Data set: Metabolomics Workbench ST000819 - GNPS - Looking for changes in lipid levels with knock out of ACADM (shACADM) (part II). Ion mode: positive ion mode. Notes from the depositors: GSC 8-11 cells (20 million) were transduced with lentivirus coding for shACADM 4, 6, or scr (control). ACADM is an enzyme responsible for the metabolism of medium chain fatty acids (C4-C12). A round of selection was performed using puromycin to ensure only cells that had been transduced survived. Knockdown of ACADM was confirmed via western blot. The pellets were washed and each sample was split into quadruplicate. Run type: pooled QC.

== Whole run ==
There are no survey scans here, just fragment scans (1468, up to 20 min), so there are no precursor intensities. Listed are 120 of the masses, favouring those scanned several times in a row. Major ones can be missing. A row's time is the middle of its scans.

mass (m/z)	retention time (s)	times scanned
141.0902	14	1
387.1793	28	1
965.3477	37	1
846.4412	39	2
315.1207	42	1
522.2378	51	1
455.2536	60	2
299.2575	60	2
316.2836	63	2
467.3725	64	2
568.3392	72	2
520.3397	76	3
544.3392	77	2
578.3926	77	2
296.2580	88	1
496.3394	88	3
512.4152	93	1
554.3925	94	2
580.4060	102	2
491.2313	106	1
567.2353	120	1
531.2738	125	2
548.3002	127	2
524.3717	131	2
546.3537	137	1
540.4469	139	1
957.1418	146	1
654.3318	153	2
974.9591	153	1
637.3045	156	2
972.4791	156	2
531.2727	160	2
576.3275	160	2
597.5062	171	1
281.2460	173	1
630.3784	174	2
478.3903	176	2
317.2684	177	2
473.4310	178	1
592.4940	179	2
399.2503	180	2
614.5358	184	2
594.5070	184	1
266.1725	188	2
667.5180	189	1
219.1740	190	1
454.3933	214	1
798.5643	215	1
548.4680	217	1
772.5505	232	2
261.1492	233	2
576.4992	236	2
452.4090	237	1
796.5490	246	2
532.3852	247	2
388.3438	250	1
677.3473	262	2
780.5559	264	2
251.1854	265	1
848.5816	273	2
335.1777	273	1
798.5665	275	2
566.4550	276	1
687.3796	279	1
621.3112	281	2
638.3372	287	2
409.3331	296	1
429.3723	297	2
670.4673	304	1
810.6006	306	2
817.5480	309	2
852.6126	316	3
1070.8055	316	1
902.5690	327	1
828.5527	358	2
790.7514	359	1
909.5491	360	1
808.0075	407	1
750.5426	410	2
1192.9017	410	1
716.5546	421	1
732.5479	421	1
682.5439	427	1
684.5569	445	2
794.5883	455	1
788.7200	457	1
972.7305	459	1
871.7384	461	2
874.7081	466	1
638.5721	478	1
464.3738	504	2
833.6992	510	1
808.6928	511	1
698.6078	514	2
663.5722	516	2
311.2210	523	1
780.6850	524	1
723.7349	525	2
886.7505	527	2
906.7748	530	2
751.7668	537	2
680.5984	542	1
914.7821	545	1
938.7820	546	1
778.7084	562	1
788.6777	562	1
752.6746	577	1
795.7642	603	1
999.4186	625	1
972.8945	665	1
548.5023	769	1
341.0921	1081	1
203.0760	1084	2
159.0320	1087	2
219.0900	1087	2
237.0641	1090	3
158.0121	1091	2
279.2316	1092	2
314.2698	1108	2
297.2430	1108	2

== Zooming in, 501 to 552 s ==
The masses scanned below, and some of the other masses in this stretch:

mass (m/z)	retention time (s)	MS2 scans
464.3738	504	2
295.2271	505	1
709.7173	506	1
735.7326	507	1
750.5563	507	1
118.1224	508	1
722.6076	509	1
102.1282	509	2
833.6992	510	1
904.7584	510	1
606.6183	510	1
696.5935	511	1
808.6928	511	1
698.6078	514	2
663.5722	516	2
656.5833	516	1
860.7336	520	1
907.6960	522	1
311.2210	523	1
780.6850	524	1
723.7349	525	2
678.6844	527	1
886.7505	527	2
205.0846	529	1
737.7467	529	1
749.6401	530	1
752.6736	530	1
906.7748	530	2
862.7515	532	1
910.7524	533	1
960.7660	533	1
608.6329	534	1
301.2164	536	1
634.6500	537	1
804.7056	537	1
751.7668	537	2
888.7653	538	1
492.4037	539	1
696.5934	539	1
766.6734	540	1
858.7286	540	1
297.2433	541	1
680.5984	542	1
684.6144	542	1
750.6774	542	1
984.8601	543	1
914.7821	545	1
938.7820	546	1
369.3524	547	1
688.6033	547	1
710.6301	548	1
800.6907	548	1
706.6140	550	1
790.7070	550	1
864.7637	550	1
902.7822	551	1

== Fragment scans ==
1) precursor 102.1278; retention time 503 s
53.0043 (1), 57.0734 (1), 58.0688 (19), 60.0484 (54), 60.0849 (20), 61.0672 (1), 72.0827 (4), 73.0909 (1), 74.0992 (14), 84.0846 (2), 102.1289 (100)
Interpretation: Ion formula probably C6H16N+.

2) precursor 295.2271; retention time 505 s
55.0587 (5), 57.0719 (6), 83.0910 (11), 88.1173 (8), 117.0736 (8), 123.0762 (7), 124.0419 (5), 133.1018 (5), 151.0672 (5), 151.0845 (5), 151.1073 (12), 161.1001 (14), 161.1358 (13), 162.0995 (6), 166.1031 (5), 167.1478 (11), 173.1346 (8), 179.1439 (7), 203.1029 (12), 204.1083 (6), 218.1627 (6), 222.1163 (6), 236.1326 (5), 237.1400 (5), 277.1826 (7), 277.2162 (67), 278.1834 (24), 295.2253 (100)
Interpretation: Precursor loses H2O to 277.2162. Small ions: 133.1018 C10H13+.

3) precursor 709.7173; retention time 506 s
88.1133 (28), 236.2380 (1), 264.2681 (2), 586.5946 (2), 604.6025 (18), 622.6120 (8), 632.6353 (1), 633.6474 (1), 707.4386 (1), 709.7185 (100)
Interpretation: Tentative formulas, best first: C45H93N2O3+ 0.11. Small ions: 88.1133 C5H14N+.

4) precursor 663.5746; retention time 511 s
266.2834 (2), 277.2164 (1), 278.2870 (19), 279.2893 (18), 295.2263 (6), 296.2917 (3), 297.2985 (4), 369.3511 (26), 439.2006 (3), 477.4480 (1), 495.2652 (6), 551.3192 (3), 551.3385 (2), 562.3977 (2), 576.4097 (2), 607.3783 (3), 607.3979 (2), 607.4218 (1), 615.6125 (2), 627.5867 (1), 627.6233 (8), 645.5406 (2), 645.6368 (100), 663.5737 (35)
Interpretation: Ion formula probably C45H75O3+. This scan alone may not settle the call. Some main peaks are unassigned, so the spectrum may be mixed.

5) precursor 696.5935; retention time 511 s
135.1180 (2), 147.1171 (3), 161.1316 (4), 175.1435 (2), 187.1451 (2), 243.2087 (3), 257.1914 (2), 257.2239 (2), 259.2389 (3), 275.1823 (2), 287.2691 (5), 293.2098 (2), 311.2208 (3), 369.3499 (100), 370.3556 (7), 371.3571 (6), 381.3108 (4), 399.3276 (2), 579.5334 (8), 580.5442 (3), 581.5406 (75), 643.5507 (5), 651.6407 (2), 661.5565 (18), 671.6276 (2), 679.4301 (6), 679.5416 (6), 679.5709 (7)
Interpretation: The ion is C45H78NO4+.

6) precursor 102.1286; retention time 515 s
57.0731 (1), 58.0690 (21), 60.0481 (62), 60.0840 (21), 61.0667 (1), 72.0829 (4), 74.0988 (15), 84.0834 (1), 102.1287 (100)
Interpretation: Ion formula probably C6H16N+. Some main peaks are unassigned, so the spectrum may be mixed.

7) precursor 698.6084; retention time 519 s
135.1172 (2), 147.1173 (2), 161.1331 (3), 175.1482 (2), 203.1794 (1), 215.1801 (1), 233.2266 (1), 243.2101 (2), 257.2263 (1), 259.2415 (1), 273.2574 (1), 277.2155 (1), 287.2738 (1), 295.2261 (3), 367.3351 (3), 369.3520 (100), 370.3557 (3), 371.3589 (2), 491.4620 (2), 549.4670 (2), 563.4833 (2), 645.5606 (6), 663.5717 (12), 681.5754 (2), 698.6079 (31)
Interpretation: Likely formula C45H76O4 ([M+NH4]+, ion C45H80NO4+).
Peak assignments: 698.6079 C45H80NO4+ (precursor); 663.5717 C45H75O3+; 645.5606 C45H73O2+; 369.3520 C27H45+

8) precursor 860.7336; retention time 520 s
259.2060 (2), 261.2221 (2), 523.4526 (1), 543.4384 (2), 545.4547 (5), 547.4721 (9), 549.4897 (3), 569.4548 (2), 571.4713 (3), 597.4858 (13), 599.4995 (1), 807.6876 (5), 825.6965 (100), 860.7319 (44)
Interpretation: Likely formula C53H94O7 ([M+NH4]+, ion C53H98NO7+).
Peak assignments: 860.7319 C53H98NO7+ (precursor); 825.6965 C53H93O6+; 807.6876 C53H91O5+; 547.4721 C35H63O4+

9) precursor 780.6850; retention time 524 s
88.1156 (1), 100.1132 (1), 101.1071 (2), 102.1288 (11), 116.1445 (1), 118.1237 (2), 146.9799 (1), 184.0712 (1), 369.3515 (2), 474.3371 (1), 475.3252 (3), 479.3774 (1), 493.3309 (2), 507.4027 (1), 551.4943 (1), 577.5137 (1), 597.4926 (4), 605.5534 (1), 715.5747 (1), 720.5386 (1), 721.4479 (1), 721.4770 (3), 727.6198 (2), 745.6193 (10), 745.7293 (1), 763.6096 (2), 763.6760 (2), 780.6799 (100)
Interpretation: Small ions: 118.1237 C6H16NO+, 116.1445 C7H18N+, 102.1288 C6H16N+, 101.1071 C5H13N2+, 100.1132 C6H14N+.

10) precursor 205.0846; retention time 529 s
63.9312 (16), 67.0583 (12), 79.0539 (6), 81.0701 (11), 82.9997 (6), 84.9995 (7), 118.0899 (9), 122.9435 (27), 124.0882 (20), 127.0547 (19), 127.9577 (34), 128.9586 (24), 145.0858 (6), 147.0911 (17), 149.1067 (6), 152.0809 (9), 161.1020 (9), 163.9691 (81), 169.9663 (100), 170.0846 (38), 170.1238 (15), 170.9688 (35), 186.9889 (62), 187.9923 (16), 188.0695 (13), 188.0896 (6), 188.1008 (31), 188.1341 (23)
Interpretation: Small ions: 127.0547 C10H7+, 81.0701 C6H9+, 79.0539 C6H7+.

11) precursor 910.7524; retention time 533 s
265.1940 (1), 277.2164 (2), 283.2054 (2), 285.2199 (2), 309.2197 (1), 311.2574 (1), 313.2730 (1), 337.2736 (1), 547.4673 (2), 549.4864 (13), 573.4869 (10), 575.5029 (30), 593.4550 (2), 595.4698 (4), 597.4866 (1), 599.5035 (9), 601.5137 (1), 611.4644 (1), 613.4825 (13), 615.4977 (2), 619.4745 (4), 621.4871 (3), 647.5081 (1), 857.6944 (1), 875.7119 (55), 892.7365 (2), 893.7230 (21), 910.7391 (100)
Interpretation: Likely formula C57H96O7 ([M+NH4]+, ion C57H100NO7+). Likely class: Glycerolipids.
Peak assignments: 893.7230 C57H97O7+; 875.7119 C57H95O6+; 621.4871 C41H65O4+; 613.4825 C39H65O5+; 599.5035 C39H67O4+; 575.5029 C37H67O4+; 573.4869 C37H65O4+; 549.4864 C35H65O4+

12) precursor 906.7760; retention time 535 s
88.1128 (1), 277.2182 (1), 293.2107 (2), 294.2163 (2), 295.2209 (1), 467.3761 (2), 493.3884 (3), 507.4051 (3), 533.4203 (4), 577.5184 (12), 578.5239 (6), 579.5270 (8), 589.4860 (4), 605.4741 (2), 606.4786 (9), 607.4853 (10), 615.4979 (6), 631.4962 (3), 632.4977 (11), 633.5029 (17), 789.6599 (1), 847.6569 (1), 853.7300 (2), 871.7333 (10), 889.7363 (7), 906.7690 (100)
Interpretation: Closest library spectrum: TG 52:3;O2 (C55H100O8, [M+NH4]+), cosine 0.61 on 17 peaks; too weak to name it.

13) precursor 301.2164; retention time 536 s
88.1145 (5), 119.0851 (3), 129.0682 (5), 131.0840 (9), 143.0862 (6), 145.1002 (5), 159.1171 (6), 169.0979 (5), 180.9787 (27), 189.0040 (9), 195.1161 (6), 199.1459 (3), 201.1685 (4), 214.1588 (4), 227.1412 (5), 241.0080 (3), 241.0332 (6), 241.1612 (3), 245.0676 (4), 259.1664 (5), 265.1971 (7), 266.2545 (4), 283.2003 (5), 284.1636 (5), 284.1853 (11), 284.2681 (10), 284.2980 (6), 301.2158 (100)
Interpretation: Ion formula probably C20H29O2+.

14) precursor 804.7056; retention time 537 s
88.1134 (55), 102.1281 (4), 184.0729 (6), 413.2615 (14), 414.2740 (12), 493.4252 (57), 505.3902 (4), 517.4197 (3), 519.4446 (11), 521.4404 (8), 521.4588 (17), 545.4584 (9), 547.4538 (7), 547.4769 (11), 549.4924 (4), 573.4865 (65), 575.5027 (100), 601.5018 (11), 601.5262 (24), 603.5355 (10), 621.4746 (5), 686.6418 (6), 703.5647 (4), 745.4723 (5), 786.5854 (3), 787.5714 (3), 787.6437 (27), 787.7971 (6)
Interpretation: The ion is C50H94NO6+. This scan alone may not settle the call.
Peak assignments: 603.5355 C39H71O4+; 575.5027 C37H67O4+; 573.4865 C37H65O4+; 549.4924 C35H65O4+; 547.4769 C35H63O4+; 545.4584 C35H61O4+; 521.4588 C33H61O4+; 519.4446 C33H59O4+; 505.3902 C31H53O5+; 493.4252 C31H57O4+

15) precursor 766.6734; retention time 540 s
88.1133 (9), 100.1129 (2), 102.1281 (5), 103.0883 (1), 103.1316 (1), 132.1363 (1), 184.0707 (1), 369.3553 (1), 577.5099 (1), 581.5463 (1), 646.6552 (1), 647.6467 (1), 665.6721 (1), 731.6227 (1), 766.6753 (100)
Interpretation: Small ions: 102.1281 C6H16N+, 100.1129 C6H14N+, 88.1133 C5H14N+.

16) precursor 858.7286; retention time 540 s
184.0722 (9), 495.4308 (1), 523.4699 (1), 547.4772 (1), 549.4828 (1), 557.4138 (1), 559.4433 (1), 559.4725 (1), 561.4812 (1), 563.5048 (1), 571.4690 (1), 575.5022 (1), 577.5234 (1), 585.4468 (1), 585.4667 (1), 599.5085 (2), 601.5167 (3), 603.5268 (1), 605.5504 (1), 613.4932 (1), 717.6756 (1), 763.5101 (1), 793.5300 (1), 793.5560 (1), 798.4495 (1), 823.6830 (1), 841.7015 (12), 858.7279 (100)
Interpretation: ether phosphatidylcholine; PC O-42:1; C50H100NO7P; [M+H]+.
Peak assignments: 858.7279 C50H101NO7P+ (precursor); 717.6756 C47H89O4+; 605.5504 C39H73O4+; 585.4667 C34H66O5P+; 577.5234 C37H69O4+; 563.5048 C36H67O4+

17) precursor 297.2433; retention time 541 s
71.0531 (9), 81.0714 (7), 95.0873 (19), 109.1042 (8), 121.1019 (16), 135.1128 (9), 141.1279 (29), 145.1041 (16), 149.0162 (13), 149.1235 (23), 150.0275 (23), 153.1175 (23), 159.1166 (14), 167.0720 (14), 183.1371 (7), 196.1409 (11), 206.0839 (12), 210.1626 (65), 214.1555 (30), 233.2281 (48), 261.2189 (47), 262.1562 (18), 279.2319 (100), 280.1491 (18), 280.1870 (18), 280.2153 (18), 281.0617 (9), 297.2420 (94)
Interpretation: The ion is C18H33O3+.

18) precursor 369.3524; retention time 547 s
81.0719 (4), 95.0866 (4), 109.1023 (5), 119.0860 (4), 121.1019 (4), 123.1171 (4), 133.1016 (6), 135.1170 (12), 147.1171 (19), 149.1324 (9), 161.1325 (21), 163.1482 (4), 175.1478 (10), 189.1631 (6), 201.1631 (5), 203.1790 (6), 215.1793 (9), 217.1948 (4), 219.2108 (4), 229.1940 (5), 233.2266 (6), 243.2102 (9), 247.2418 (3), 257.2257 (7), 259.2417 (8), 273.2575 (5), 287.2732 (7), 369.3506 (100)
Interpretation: The ion is C27H45+.
Peak assignments: 369.3506 C27H45+ (precursor); 287.2732 C21H35+; 273.2575 C20H33+; 259.2417 C19H31+; 257.2257 C19H29+; 247.2418 C18H31+; 243.2102 C18H27+; 233.2266 C17H29+; 219.2108 C16H27+; 217.1948 C16H25+; 215.1793 C16H23+; 203.1790 C15H23+; 175.1478 C13H19+; 163.1482 C12H19+; 161.1325 C12H17+; 149.1324 C11H17+; 147.1171 C11H15+; 135.1170 C10H15+; 133.1016 C10H13+; 123.1171 C9H15+; 121.1019 C9H13+; 119.0860 C9H11+; 109.1023 C8H13+; 95.0866 C7H11+

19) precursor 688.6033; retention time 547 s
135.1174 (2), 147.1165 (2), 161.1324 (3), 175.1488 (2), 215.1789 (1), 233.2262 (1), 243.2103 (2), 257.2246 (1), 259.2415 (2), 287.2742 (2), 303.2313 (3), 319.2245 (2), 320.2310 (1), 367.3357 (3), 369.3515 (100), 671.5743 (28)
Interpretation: cholesteryl ester; CE 20:5; C47H74O2; [M+NH4]+.
Peak assignments: 671.5743 C47H75O2+; 369.3515 C27H45+

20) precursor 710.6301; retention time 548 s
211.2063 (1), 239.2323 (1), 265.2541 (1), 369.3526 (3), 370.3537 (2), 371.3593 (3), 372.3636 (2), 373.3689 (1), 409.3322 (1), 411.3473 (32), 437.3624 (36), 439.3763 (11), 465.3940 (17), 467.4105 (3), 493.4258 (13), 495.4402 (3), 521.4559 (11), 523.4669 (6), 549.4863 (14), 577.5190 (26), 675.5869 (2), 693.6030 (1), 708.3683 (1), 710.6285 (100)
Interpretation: triacylglycerol; TG 40:1; C43H80O6; [M+NH4]+.
Peak assignments: 710.6285 C43H84NO6+ (precursor); 577.5190 C37H69O4+; 549.4863 C35H65O4+; 521.4559 C33H61O4+; 495.4402 C31H59O4+; 493.4258 C31H57O4+; 467.4105 C29H55O4+; 465.3940 C29H53O4+; 437.3624 C27H49O4+; 411.3473 C25H47O4+; 372.3636 C26H46N+; 369.3526 C27H45+

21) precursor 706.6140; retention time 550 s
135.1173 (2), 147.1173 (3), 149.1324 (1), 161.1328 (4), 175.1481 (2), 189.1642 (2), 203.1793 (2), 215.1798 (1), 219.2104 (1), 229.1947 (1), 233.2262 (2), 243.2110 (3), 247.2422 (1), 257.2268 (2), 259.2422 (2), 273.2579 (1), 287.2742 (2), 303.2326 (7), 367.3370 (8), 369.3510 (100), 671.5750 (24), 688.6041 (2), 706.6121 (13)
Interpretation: Lipid CE 20:4;O (C47H76O3, [M+NH4]+); chains and positions are not fixed.
Peak assignments: 706.6121 C47H80NO3+ (precursor); 671.5750 C47H75O2+; 369.3510 C27H45+; 367.3370 C27H43+; 303.2326 C20H31O2+

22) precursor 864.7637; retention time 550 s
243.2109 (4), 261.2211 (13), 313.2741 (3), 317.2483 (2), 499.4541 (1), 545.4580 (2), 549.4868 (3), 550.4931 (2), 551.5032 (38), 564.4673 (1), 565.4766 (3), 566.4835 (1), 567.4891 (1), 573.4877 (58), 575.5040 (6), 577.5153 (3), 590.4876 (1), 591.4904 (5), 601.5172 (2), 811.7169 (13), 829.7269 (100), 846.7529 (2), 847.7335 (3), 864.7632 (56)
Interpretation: Likely formula C53H98O7 ([M+NH4]+, ion C53H102NO7+). Likely class: Glycerolipids.
Peak assignments: 864.7632 C53H102NO7+ (precursor); 829.7269 C53H97O6+; 811.7169 C53H95O5+; 575.5040 C37H67O4+; 551.5032 C35H67O4+; 261.2211 C18H29O+

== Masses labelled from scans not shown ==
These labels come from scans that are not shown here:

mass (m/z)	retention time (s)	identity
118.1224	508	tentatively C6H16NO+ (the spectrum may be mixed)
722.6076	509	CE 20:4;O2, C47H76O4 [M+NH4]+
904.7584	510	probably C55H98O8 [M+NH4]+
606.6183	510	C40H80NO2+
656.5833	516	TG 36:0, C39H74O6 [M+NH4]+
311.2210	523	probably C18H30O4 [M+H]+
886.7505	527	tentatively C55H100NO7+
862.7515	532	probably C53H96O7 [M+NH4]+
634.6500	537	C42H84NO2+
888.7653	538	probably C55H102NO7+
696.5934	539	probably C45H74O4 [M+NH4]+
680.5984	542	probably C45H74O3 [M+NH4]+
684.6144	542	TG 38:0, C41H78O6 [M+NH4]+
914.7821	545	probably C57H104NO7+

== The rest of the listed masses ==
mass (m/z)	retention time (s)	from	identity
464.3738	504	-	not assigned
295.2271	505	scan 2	not assigned
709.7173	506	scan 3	not assigned
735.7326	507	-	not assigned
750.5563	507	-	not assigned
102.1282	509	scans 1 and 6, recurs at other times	tentatively C6H16N+ (perhaps background, or a peak's tail)
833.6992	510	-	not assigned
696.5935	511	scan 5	probably C45H78NO4+
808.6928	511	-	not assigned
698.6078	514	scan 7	probably C45H76O4 [M+NH4]+
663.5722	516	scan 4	tentatively C45H75O3+ (the spectrum may be mixed)
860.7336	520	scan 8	probably C53H94O7 [M+NH4]+
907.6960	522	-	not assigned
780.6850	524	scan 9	not assigned
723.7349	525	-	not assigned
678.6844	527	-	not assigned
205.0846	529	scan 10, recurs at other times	not assigned (perhaps background, or a peak's tail)
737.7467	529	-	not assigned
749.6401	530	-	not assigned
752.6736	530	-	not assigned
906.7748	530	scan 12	not assigned
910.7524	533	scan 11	probably C57H96O7 [M+NH4]+
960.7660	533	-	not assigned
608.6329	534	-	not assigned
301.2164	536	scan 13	tentatively C20H29O2+
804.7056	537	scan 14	probably C50H94NO6+
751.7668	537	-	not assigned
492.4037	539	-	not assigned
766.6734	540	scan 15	not assigned
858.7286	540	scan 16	PC O-42:1, C50H100NO7P [M+H]+
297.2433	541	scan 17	probably C18H33O3+
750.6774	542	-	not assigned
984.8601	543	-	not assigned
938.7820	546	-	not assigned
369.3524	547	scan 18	C27H45+
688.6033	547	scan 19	CE 20:5, C47H74O2 [M+NH4]+
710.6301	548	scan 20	TG 40:1, C43H80O6 [M+NH4]+
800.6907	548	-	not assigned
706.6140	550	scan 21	CE 20:4;O, C47H76O3 [M+NH4]+
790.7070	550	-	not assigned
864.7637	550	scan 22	probably C53H98O7 [M+NH4]+
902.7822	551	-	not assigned